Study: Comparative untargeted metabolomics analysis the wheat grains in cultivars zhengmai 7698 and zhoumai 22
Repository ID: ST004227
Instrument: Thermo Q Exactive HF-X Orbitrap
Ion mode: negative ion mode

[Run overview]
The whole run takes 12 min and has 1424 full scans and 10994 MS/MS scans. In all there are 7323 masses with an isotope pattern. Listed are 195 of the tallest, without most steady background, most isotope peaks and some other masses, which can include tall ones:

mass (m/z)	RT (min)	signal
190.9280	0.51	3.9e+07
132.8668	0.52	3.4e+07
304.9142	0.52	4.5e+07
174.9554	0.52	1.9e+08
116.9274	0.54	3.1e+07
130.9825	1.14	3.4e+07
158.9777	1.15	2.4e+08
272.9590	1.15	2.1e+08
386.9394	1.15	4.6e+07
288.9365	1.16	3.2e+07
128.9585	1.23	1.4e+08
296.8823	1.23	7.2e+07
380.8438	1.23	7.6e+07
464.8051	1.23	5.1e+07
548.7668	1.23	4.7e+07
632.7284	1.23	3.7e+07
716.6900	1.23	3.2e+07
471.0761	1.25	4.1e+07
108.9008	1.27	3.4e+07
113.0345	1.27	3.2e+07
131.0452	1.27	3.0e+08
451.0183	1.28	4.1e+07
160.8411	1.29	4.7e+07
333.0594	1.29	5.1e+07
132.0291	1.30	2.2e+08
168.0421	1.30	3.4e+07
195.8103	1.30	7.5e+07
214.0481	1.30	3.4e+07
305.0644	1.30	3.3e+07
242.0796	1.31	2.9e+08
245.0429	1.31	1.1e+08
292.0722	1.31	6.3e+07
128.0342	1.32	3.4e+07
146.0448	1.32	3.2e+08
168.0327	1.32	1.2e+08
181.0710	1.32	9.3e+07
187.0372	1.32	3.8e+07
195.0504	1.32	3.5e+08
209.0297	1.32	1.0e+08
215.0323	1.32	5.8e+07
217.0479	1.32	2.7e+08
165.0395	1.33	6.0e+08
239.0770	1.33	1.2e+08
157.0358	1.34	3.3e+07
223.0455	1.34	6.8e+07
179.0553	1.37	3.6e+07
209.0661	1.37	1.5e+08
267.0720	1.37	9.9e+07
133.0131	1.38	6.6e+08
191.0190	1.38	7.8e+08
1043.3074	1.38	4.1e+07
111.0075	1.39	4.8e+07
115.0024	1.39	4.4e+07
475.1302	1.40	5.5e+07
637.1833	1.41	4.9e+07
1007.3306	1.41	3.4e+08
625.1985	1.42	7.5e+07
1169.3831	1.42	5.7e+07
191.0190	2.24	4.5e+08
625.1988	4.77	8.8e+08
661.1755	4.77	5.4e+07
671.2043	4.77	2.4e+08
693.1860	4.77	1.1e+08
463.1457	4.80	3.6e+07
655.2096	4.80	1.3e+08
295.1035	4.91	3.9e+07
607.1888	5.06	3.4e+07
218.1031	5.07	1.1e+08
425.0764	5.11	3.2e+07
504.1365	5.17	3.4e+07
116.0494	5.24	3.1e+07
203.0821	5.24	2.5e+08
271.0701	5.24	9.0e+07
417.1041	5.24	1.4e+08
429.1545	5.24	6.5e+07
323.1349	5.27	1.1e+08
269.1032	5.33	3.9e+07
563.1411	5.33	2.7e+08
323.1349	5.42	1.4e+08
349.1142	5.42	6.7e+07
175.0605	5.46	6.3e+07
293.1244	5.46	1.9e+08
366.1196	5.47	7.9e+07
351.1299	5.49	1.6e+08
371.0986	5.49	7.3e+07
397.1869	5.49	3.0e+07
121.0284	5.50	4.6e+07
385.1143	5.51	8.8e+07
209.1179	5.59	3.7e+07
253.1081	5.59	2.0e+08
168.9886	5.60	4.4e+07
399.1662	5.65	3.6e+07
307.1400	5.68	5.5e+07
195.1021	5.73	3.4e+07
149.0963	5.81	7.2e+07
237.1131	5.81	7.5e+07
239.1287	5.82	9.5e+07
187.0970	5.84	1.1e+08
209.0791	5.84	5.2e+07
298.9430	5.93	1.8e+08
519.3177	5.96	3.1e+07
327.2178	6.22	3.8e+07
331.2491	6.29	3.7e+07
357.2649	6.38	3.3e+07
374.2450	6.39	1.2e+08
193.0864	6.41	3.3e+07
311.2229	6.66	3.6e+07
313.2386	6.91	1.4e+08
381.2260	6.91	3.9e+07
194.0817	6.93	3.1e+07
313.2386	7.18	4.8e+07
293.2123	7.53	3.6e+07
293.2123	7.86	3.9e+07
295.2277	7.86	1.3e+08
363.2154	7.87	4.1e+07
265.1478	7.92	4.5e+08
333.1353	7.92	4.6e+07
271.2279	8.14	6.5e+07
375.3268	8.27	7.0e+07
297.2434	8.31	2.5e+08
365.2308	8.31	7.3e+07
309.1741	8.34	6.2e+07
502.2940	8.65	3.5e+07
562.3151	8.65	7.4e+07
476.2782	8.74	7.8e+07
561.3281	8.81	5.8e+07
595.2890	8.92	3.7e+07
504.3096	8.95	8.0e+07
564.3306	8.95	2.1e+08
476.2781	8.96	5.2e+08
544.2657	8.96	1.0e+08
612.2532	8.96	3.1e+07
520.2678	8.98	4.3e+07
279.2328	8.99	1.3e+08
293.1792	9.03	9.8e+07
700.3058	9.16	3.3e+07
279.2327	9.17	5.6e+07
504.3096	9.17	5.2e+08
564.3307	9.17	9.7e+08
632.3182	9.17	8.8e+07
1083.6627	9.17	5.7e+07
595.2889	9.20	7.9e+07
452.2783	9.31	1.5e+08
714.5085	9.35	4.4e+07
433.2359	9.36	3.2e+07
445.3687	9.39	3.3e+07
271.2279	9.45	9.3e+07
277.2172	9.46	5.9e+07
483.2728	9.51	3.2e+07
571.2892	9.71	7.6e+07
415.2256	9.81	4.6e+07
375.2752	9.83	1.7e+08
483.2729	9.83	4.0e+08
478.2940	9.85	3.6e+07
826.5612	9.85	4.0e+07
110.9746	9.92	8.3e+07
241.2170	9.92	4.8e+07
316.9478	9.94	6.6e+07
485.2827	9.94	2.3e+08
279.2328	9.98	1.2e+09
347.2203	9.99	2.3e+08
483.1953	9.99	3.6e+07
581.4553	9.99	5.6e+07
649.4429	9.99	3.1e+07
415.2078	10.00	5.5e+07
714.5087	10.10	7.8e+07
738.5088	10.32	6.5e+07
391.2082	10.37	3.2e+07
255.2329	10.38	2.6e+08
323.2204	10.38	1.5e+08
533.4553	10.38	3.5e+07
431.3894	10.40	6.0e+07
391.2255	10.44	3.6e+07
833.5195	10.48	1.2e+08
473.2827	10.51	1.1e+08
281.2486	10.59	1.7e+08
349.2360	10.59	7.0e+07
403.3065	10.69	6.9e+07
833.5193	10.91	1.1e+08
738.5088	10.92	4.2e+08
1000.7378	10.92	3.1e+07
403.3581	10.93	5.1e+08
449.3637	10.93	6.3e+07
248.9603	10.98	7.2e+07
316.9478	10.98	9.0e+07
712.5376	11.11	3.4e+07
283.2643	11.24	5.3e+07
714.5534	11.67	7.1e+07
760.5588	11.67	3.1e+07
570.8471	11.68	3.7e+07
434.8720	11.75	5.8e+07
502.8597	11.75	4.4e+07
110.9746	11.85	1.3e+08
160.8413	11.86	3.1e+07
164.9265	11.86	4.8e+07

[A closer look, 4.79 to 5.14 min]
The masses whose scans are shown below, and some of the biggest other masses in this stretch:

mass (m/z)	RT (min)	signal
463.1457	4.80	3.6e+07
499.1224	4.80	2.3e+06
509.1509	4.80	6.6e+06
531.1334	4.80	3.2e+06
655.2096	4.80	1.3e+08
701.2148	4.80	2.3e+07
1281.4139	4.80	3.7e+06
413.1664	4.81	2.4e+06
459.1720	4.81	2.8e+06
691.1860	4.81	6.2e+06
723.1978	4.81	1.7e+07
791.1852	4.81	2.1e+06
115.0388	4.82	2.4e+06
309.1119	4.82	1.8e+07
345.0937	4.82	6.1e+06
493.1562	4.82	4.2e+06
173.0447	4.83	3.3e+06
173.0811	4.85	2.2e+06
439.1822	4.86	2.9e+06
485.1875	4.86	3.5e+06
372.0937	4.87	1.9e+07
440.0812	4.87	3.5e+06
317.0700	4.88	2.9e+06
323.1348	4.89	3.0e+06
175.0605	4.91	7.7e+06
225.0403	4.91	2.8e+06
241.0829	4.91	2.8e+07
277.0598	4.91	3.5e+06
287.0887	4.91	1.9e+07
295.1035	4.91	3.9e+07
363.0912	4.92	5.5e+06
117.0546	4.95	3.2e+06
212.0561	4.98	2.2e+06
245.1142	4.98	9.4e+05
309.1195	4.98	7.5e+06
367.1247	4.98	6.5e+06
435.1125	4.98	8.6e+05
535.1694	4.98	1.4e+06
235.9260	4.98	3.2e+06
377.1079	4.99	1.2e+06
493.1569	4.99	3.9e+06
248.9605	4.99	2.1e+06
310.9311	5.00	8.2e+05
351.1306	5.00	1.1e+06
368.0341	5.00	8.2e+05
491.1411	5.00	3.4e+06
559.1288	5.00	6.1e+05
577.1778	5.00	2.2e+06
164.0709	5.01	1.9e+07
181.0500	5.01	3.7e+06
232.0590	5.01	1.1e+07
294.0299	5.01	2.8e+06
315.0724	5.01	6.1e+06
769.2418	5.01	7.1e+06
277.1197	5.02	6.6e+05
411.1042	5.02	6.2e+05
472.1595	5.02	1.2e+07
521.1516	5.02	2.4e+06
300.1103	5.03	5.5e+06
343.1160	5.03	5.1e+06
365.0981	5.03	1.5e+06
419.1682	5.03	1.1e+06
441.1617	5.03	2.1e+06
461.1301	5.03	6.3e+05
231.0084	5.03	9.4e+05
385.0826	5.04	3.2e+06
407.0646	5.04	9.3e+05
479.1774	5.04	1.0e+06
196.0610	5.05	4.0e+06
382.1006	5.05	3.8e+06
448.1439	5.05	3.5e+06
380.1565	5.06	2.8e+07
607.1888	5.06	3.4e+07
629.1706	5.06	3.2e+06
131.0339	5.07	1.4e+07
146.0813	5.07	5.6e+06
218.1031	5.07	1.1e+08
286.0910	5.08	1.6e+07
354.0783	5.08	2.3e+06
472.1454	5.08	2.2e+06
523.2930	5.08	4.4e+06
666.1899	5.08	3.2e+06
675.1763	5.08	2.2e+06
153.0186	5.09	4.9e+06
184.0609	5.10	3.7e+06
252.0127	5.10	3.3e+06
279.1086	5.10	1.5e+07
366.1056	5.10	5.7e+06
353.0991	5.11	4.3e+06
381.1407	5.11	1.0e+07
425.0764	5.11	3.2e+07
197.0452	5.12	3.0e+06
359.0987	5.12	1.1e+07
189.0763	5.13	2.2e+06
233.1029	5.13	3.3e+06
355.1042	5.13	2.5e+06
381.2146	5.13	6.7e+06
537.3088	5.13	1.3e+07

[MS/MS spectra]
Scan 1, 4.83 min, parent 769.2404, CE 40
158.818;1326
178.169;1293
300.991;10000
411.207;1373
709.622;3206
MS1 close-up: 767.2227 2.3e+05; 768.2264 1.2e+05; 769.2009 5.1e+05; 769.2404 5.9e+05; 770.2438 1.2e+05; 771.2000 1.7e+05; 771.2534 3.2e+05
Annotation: Best ion formula, uncertain: C31H45O22-. Another ion of the same compound would help confirm this.

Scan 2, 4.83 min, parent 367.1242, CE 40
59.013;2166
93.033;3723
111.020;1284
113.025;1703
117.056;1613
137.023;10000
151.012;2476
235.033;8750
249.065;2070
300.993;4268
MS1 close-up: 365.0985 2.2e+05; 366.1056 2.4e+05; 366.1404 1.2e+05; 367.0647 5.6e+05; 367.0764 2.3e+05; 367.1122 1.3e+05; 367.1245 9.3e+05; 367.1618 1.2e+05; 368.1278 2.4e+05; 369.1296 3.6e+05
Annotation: Formula: undetermined. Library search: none. The spectrum may be mixed.

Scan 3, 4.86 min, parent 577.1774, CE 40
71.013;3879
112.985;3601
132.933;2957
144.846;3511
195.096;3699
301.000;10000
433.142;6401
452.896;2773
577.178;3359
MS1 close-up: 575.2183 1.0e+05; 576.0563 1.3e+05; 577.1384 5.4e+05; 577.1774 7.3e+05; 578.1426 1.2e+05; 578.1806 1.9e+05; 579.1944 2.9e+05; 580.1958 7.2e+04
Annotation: Best ion formula, uncertain: C24H33O16-. Another ion of the same compound would help confirm this. Much of the strong signal is not assigned to this ion.

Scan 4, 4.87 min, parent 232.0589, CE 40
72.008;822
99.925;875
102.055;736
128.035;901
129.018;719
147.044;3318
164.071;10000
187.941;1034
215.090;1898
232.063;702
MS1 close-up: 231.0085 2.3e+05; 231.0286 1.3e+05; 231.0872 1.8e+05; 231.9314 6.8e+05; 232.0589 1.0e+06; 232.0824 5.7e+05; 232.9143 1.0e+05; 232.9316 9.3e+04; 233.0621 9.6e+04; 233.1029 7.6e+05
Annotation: Likely Phenylalanine, NC(Cc1ccccc1)C(=O)O (C9H11NO2, [M-H+HCOONa]-). Class: Carboxylic acids and derivatives. Another ion of the same compound would help confirm this. The spectrum may be mixed.

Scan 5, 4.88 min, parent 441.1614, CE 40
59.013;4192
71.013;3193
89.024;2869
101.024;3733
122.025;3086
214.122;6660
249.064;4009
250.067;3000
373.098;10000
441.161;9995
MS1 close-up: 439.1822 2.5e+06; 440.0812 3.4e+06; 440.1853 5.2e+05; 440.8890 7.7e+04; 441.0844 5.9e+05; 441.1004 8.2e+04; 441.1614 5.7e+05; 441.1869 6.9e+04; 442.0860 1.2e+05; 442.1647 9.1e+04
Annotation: Formula: undetermined. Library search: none. The spectrum may be mixed.

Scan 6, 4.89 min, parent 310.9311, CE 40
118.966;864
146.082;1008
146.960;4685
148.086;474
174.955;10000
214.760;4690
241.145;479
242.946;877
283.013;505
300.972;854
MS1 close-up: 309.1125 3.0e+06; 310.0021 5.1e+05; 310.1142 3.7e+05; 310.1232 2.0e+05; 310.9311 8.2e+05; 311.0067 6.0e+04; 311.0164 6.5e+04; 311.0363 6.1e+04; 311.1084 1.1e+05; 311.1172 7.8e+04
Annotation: Reads as inorganic or metal-containing ion.

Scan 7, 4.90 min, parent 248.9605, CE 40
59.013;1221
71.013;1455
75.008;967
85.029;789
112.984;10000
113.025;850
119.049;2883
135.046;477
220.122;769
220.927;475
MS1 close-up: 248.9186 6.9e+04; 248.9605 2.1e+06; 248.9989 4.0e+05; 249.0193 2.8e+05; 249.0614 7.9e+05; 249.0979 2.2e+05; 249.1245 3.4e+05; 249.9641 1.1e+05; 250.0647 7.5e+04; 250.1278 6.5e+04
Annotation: Probably not a sample metabolite as such: salt cluster ion, C4H4O8Na3-. This scan alone may not settle the call. The spectrum may be mixed.

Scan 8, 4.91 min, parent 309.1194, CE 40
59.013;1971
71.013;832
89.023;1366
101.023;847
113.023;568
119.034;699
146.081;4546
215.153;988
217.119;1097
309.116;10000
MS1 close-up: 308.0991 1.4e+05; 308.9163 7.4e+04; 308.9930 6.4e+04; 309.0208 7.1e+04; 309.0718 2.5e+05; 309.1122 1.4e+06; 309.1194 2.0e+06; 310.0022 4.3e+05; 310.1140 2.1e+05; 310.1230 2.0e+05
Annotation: Ion C12H21O9-, likely [M-H]- of C12H22O9; structure open. This scan alone may not settle the call.

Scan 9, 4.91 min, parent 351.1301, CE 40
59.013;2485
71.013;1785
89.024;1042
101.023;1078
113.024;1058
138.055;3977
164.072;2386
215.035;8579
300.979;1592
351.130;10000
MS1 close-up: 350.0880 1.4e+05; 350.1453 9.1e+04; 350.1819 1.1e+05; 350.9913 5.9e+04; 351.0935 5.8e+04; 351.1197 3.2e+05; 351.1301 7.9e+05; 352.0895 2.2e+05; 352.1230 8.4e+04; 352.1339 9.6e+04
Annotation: Formula: undetermined. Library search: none.

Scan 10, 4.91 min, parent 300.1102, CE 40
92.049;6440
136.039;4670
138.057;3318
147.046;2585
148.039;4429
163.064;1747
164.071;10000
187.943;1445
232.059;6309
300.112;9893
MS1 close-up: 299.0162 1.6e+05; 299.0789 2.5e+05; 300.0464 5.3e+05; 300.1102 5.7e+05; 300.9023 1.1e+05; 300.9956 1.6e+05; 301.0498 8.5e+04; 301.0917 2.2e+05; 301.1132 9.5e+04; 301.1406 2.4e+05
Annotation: Losses from the precursor: C6H10O5 to 138.057. Formula: undetermined. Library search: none. The spectrum may be mixed.

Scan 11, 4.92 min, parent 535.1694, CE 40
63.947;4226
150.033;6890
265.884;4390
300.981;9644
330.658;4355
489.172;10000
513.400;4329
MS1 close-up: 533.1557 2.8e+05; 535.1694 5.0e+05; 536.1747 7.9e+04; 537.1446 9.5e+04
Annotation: Best ion formula, uncertain: C22H31O15-. This scan alone may not settle the call.

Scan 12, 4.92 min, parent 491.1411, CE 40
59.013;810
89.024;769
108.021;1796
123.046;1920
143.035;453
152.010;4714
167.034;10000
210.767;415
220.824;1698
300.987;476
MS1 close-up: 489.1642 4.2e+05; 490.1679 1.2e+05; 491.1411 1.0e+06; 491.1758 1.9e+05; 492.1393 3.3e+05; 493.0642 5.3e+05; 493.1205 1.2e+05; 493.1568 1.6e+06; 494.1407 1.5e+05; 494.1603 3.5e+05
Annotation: Fragment formulas: 167.034 C8H7O4-, 59.013 C2H3O2-. Ion formula C20H27O14-; adduct and structure open.

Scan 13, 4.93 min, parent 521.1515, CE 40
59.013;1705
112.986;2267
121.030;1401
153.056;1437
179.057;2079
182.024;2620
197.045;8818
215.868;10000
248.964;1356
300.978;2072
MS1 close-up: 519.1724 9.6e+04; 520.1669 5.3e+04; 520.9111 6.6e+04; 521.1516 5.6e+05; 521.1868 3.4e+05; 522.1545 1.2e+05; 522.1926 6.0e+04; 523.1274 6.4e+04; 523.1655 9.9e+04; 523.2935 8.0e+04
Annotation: Losses from the precursor: C12H20O10 to 197.045. Fragment formulas: 197.045 C9H9O5-, 59.013 C2H3O2-. Best ion formula, uncertain: C21H29O15-.

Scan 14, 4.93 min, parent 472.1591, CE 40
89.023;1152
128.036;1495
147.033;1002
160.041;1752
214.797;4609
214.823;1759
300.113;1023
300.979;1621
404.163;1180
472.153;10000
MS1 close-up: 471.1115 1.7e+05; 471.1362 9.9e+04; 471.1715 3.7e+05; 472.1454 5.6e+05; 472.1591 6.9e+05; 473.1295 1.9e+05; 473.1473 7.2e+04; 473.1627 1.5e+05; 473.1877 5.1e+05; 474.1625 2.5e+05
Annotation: Formula: undetermined. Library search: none.

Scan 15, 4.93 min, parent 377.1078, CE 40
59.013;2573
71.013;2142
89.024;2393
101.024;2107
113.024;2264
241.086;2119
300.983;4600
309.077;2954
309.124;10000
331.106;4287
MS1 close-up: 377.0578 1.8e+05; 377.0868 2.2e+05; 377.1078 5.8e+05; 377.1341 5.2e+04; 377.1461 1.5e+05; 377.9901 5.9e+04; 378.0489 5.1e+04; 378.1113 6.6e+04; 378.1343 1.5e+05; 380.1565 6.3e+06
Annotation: Elutes with scan 8, and the two masses fit one molecule, C12H22O9, as [M-H]- there and [M-H+HCOONa]- here. Going by this scan only: Ion formula C15H21O11-; adduct and structure open. This scan alone may not settle the call. The spectrum may be mixed.

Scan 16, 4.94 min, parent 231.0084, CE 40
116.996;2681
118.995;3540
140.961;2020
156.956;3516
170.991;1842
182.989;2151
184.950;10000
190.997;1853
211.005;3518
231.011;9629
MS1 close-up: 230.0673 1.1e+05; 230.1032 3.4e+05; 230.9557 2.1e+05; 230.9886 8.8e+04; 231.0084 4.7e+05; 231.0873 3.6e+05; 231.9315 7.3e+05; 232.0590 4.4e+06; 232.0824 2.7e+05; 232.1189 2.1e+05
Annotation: Formula: undetermined. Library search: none. The spectrum may be mixed.

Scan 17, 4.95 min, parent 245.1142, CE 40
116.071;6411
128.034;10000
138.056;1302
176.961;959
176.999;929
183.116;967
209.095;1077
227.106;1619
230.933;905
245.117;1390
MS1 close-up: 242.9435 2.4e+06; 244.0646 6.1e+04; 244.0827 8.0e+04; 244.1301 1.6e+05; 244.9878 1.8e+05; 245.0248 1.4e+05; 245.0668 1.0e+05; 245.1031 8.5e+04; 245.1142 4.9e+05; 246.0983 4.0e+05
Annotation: Assigned product ions: 128.034 C5H6NO3-, 116.071 C5H10NO2-. Ion formula C10H17N2O5-; adduct and structure open. Class: Carboxylic acids and derivatives.

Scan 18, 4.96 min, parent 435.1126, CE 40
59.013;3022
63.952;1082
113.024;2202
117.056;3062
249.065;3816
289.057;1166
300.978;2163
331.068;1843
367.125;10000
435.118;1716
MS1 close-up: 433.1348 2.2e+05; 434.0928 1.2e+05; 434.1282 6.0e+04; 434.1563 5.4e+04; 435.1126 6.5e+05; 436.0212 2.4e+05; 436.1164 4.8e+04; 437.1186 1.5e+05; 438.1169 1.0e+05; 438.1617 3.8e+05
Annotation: Formula: undetermined. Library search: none.

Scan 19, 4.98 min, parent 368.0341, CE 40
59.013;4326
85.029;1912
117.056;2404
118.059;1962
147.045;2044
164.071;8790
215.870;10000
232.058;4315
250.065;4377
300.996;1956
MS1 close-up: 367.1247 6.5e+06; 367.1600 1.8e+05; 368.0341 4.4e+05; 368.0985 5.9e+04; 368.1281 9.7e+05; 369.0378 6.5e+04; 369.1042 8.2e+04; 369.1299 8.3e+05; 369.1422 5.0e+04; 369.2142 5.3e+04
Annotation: Formula: undetermined. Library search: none. The spectrum may be mixed.

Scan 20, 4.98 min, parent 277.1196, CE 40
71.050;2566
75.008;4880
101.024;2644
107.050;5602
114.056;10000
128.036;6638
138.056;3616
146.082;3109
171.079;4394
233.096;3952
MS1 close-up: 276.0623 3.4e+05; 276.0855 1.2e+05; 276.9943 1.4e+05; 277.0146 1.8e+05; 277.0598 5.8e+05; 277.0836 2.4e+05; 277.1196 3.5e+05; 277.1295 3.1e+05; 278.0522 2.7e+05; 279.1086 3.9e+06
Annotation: Formula: undetermined. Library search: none. The spectrum may be mixed.

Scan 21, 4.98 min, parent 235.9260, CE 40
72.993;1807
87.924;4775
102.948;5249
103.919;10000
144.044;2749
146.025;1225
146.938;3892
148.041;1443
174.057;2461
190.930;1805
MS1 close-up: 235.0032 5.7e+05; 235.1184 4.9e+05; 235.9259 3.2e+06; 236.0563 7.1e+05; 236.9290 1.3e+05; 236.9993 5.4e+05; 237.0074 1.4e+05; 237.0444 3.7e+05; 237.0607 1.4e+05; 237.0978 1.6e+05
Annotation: Reads as inorganic or metal-containing ion. This scan alone may not settle the call.

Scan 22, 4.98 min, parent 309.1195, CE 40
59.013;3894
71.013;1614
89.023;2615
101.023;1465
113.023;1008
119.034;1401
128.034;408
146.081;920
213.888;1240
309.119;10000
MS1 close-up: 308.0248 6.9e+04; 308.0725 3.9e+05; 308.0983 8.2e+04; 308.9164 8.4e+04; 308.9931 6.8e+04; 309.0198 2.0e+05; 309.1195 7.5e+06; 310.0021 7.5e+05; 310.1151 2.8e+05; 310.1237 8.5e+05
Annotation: Ion C12H21O9-, likely [M-H]- of C12H22O9; structure open.

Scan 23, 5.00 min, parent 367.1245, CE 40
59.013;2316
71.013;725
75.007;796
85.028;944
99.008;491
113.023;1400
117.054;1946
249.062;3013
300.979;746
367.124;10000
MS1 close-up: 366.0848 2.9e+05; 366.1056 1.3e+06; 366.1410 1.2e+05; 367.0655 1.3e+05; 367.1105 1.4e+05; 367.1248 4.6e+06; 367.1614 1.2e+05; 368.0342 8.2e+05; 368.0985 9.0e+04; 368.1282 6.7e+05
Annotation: Assigned product ions: 117.054 C5H9O3-, 113.023 C5H5O3-, 59.013 C2H3O2-. Ion formula C14H23O11-; adduct and structure open.

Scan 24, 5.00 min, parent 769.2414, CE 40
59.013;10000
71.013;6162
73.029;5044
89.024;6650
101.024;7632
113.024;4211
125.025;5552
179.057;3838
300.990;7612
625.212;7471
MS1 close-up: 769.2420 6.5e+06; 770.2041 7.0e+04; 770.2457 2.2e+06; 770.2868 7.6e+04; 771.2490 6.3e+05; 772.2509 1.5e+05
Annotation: Fragments: 625.212 C29H37O15-, 101.024 C4H5O3-, 89.024 C3H5O3-, 59.013 C2H3O2-. Best ion formula, uncertain: C31H45O22-.

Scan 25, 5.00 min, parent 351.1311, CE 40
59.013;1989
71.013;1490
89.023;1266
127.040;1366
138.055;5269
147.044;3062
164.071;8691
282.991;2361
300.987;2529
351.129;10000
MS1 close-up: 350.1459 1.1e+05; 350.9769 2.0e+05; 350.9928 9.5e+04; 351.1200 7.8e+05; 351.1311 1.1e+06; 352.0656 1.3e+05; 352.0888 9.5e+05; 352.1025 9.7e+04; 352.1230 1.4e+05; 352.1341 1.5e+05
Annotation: Candidate ion formulas, none certain: C15H19N4O6-, score 0.64. Assuming C15H19N4O6-: assigned product ions: 164.071 C9H10NO2-, 138.055 C7H8NO2-. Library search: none. The spectrum may be mixed.

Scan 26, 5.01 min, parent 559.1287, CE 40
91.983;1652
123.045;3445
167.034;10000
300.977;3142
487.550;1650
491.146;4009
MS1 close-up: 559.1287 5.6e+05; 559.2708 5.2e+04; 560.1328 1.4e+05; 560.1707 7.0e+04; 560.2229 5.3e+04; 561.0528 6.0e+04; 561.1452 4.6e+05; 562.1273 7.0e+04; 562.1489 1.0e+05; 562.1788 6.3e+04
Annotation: Best ion formula, uncertain: C21H28NaO16-. Another ion of the same compound would help confirm this.

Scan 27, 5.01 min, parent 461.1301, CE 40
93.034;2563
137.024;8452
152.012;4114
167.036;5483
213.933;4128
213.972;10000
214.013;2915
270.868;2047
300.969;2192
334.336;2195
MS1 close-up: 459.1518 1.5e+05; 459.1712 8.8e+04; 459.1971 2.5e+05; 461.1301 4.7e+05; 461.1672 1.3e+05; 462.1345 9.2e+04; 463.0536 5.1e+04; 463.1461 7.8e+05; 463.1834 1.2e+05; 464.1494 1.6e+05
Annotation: Losses from the precursor: C12H20O10 to 137.024. Formula: undetermined. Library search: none.

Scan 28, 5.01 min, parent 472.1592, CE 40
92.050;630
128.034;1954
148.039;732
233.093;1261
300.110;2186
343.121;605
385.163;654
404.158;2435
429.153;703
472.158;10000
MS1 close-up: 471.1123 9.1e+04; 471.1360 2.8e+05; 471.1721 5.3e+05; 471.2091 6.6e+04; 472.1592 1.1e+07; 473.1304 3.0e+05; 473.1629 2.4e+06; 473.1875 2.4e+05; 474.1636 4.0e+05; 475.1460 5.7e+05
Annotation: Formula: undetermined. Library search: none.

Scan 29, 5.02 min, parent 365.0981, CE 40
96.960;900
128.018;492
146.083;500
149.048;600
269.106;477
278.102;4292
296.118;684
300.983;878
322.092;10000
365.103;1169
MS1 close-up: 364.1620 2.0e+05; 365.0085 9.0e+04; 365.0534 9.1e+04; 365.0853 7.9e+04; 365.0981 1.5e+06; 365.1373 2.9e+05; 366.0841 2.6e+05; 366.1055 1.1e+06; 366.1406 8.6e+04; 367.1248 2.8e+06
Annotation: Ion formula C15H14N6NaO4-; adduct and structure open. Another ion of the same compound would help confirm this.

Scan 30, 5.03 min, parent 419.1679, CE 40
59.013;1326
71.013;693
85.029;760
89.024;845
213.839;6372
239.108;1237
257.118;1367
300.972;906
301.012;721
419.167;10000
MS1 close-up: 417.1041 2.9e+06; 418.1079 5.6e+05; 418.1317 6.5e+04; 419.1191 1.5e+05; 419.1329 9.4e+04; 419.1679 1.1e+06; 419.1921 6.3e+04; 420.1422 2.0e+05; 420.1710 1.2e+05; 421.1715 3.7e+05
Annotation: Formula: undetermined. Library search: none.

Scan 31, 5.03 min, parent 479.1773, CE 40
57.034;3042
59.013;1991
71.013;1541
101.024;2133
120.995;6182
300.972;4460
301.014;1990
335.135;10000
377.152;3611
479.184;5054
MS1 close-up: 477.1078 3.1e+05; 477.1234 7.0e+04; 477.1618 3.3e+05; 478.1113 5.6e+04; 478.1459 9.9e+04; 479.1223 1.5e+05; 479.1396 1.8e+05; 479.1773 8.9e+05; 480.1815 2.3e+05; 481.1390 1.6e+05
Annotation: Formula: undetermined. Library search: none.

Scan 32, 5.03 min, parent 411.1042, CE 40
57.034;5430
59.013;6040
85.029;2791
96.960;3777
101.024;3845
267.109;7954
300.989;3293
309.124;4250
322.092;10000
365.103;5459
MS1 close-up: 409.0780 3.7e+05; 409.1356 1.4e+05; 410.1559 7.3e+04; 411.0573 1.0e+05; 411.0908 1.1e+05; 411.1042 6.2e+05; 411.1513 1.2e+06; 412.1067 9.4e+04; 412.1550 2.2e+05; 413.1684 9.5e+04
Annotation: Candidate ion formulas, none certain: C18H23N2O5S2-, score 0.13. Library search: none. The spectrum may be mixed.

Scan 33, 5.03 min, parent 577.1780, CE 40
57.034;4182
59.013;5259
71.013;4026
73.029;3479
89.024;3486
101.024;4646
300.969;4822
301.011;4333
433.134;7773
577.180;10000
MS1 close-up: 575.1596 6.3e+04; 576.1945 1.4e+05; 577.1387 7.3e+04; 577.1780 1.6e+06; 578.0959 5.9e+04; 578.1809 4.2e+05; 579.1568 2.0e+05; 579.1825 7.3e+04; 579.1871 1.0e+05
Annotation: Formula: undetermined. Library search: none.

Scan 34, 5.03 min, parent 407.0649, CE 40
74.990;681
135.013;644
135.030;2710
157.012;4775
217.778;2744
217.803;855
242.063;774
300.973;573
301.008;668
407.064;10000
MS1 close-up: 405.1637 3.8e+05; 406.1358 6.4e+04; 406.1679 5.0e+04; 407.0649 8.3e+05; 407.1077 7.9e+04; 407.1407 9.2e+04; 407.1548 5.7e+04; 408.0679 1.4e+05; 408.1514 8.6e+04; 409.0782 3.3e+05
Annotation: Best ion formula, uncertain: C15H19O11S-. Another ion of the same compound would help confirm this.

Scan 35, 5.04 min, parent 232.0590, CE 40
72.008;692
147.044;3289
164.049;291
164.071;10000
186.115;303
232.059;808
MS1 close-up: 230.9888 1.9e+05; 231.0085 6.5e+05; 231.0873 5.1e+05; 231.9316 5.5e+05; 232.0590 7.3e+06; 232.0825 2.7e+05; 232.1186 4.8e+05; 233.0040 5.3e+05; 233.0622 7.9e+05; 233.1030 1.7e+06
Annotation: Phenylalanine, NC(Cc1ccccc1)C(=O)O; C9H11NO2, [M-H+HCOONa]-. No standard was run. Class: Carboxylic acids and derivatives. Another ion of the same compound would help confirm this.

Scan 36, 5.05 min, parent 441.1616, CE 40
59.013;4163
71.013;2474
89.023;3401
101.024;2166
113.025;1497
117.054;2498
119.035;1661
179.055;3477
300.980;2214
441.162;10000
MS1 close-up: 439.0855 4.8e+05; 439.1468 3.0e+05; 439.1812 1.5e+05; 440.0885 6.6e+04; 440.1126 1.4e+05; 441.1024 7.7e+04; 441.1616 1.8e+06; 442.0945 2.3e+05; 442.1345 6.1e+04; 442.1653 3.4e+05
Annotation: Losses from the precursor: C12H20O10 to 117.054. Formula: undetermined. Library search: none.

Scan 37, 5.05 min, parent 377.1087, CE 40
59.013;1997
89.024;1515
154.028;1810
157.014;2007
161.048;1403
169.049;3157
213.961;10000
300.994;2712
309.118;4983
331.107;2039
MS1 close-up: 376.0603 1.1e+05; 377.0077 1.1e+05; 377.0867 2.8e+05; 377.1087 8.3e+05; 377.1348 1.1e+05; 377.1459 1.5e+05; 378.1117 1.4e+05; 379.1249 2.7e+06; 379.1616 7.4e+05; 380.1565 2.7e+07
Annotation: Elutes with scan 8, and together they fit one molecule, C12H22O9, as [M-H]- there and [M-H+HCOONa]- here. Without that clue: Peaks explained: 169.049 C8H9O4-, 157.014 C6H5O5-, 89.024 C3H5O3-, 59.013 C2H3O2-. Best ion formula, uncertain: C15H21O11-.

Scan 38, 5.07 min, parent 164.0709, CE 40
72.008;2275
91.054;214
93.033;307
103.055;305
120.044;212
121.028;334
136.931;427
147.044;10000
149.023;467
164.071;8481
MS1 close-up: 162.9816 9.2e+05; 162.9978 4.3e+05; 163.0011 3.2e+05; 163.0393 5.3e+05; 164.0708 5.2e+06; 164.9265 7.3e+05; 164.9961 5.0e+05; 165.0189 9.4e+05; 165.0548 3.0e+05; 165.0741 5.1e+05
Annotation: This mass peaks at the same time as that of scan 4, and the two masses fit one molecule, C9H11NO2, as [M-H+HCOONa]- there and [M-H]- here. Fragments: 147.044 C9H7O2-, 72.008 C2H2NO2-. Phenylalanine, NC(Cc1ccccc1)C(=O)O; C9H11NO2, [M-H]-. No standard was run. Class: Carboxylic acids and derivatives.
Chance of each structure for C9H11NO2 [M-H]-: Phenylalanine, NC(Cc1ccccc1)C(=O)O, p=0.96; other, p=0.04

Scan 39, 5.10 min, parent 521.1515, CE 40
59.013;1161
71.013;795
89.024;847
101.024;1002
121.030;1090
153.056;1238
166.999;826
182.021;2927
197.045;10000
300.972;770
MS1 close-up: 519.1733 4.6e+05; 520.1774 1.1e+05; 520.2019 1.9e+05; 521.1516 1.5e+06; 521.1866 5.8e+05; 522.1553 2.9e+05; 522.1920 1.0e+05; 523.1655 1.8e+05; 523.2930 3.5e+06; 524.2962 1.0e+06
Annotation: Fragments: 197.045 C9H9O5-, 101.024 C4H5O3-, 89.024 C3H5O3-, 71.013 C3H3O2-, 59.013 C2H3O2-. Ion formula C21H29O15-; adduct and structure open. Class: Tannins.

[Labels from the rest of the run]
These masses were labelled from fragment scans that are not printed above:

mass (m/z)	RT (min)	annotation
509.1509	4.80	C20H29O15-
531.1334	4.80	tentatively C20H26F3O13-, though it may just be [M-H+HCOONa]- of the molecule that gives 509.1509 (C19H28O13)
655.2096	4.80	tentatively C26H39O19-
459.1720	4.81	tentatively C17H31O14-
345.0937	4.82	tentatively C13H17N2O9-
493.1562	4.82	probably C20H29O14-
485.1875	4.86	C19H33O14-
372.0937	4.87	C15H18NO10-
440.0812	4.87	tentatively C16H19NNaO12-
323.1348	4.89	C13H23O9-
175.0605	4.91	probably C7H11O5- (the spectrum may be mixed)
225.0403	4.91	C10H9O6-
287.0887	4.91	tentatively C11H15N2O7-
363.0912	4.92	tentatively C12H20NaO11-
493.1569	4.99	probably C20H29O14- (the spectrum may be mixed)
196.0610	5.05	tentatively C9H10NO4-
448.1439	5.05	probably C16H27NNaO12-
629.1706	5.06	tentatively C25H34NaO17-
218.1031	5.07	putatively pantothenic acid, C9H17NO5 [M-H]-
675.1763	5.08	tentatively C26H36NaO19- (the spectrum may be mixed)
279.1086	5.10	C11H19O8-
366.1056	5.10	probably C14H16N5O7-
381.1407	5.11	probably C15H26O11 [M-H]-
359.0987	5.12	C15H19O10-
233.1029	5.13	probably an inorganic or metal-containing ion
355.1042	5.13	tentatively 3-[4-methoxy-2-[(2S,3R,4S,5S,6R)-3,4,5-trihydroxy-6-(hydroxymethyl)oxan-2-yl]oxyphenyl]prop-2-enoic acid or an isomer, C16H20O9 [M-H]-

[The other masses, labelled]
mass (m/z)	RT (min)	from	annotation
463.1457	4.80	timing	probably [M-H]- of the molecule that gives 509.1509 (C19H28O13)
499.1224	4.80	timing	probably [M+Cl]- of the molecule that gives 509.1509 (C19H28O13)
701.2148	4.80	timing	probably [M+HCOO]- of the molecule that gives 655.2096 (tentatively C26H40O19)
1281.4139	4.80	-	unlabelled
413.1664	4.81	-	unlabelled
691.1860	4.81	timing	probably [M+Cl]- of the molecule that gives 655.2096 (tentatively C26H40O19)
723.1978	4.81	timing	probably [M-H+HCOONa]- of the molecule that gives 655.2096 (tentatively C26H40O19)
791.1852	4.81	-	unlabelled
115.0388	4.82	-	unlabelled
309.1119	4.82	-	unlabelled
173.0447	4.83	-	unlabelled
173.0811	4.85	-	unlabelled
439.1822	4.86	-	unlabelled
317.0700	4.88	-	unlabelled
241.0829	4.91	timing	probably [M-H]- of the molecule that gives 287.0887 (tentatively C10H14N2O5)
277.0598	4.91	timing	probably [M+Cl]- of the molecule that gives 287.0887 (tentatively C10H14N2O5)
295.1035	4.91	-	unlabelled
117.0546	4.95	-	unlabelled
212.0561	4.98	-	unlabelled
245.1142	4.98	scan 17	C10H17N2O5-
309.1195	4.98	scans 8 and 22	probably C12H22O9 [M-H]-
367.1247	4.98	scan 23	C14H23O11-
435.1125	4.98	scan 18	unlabelled
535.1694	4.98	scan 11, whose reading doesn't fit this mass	unlabelled
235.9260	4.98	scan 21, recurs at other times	probably an inorganic or metal-containing ion (perhaps background, or a peak's tail)
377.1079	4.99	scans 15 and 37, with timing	probably C15H21O11- (the spectrum may be mixed), though it may just be [M-H+HCOONa]- of the molecule that gives 309.1195 (C12H22O9)
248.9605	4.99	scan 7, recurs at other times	probably a salt cluster ion (perhaps background, or a peak's tail)
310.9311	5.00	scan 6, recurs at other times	probably an inorganic or metal-containing ion (perhaps background, or a peak's tail)
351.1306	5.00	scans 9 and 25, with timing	probably [2M+Na-2H]- of the molecule that gives 164.0709 (Phenylalanine)
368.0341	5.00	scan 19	unlabelled
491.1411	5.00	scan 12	C20H27O14-
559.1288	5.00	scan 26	tentatively C21H28NaO16-
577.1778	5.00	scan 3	tentatively C24H33O16- (the spectrum may be mixed)
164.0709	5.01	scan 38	Phenylalanine, C9H11NO2 [M-H]-
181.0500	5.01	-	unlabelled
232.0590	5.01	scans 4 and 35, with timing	probably [M-H+HCOONa]- of the molecule that gives 164.0709 (Phenylalanine)
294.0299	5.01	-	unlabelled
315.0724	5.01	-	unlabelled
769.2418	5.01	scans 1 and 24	tentatively C31H45O22-
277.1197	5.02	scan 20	unlabelled
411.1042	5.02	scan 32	unlabelled
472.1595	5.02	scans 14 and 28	unlabelled
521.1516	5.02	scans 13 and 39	tentatively C21H29O15-
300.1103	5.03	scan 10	unlabelled
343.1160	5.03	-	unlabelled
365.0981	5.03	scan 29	probably C15H14N6NaO4-
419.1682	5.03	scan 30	unlabelled
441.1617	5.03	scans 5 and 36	unlabelled
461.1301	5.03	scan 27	unlabelled
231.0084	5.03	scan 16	unlabelled
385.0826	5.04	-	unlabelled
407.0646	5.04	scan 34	tentatively C15H19O11S-
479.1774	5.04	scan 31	unlabelled
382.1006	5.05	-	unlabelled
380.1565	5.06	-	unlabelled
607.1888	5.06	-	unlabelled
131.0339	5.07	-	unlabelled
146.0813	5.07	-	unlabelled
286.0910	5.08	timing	probably [M-H+HCOONa]- of the molecule that gives 218.1031 (putatively pantothenic acid)
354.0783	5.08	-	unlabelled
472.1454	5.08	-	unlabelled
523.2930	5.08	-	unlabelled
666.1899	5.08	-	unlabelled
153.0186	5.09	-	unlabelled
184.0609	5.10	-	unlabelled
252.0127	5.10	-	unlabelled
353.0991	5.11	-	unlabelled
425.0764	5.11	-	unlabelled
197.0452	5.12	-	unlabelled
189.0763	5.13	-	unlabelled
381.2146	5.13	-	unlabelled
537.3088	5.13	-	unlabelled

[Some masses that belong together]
- At 4.80 min, 4 masses probably come from one molecule, C26H40O19: 655.2096 [M-H]-, 701.2148 [M+HCOO]-, 691.1860 [M+Cl]- and 723.1978 [M-H+HCOONa]-.
- At 4.80 min, 3 masses probably come from one molecule, C19H28O13: 509.1509 [M+HCOO]-, 463.1457 [M-H]- and 499.1224 [M+Cl]-.
- At 4.91 min, 3 masses probably come from one molecule, C10H14N2O5: 287.0887 [M+HCOO]-, 241.0829 [M-H]- and 277.0598 [M+Cl]-.
- At 5.01 min, 3 masses probably come from one molecule, Phenylalanine (C9H11NO2): 164.0709 [M-H]-, 232.0590 [M-H+HCOONa]- and 351.1306 [2M+Na-2H]-.
- At 5.07 min, 2 masses probably come from one molecule, putatively pantothenic acid (C9H17NO5): 218.1031 [M-H]- and 286.0910 [M-H+HCOONa]-.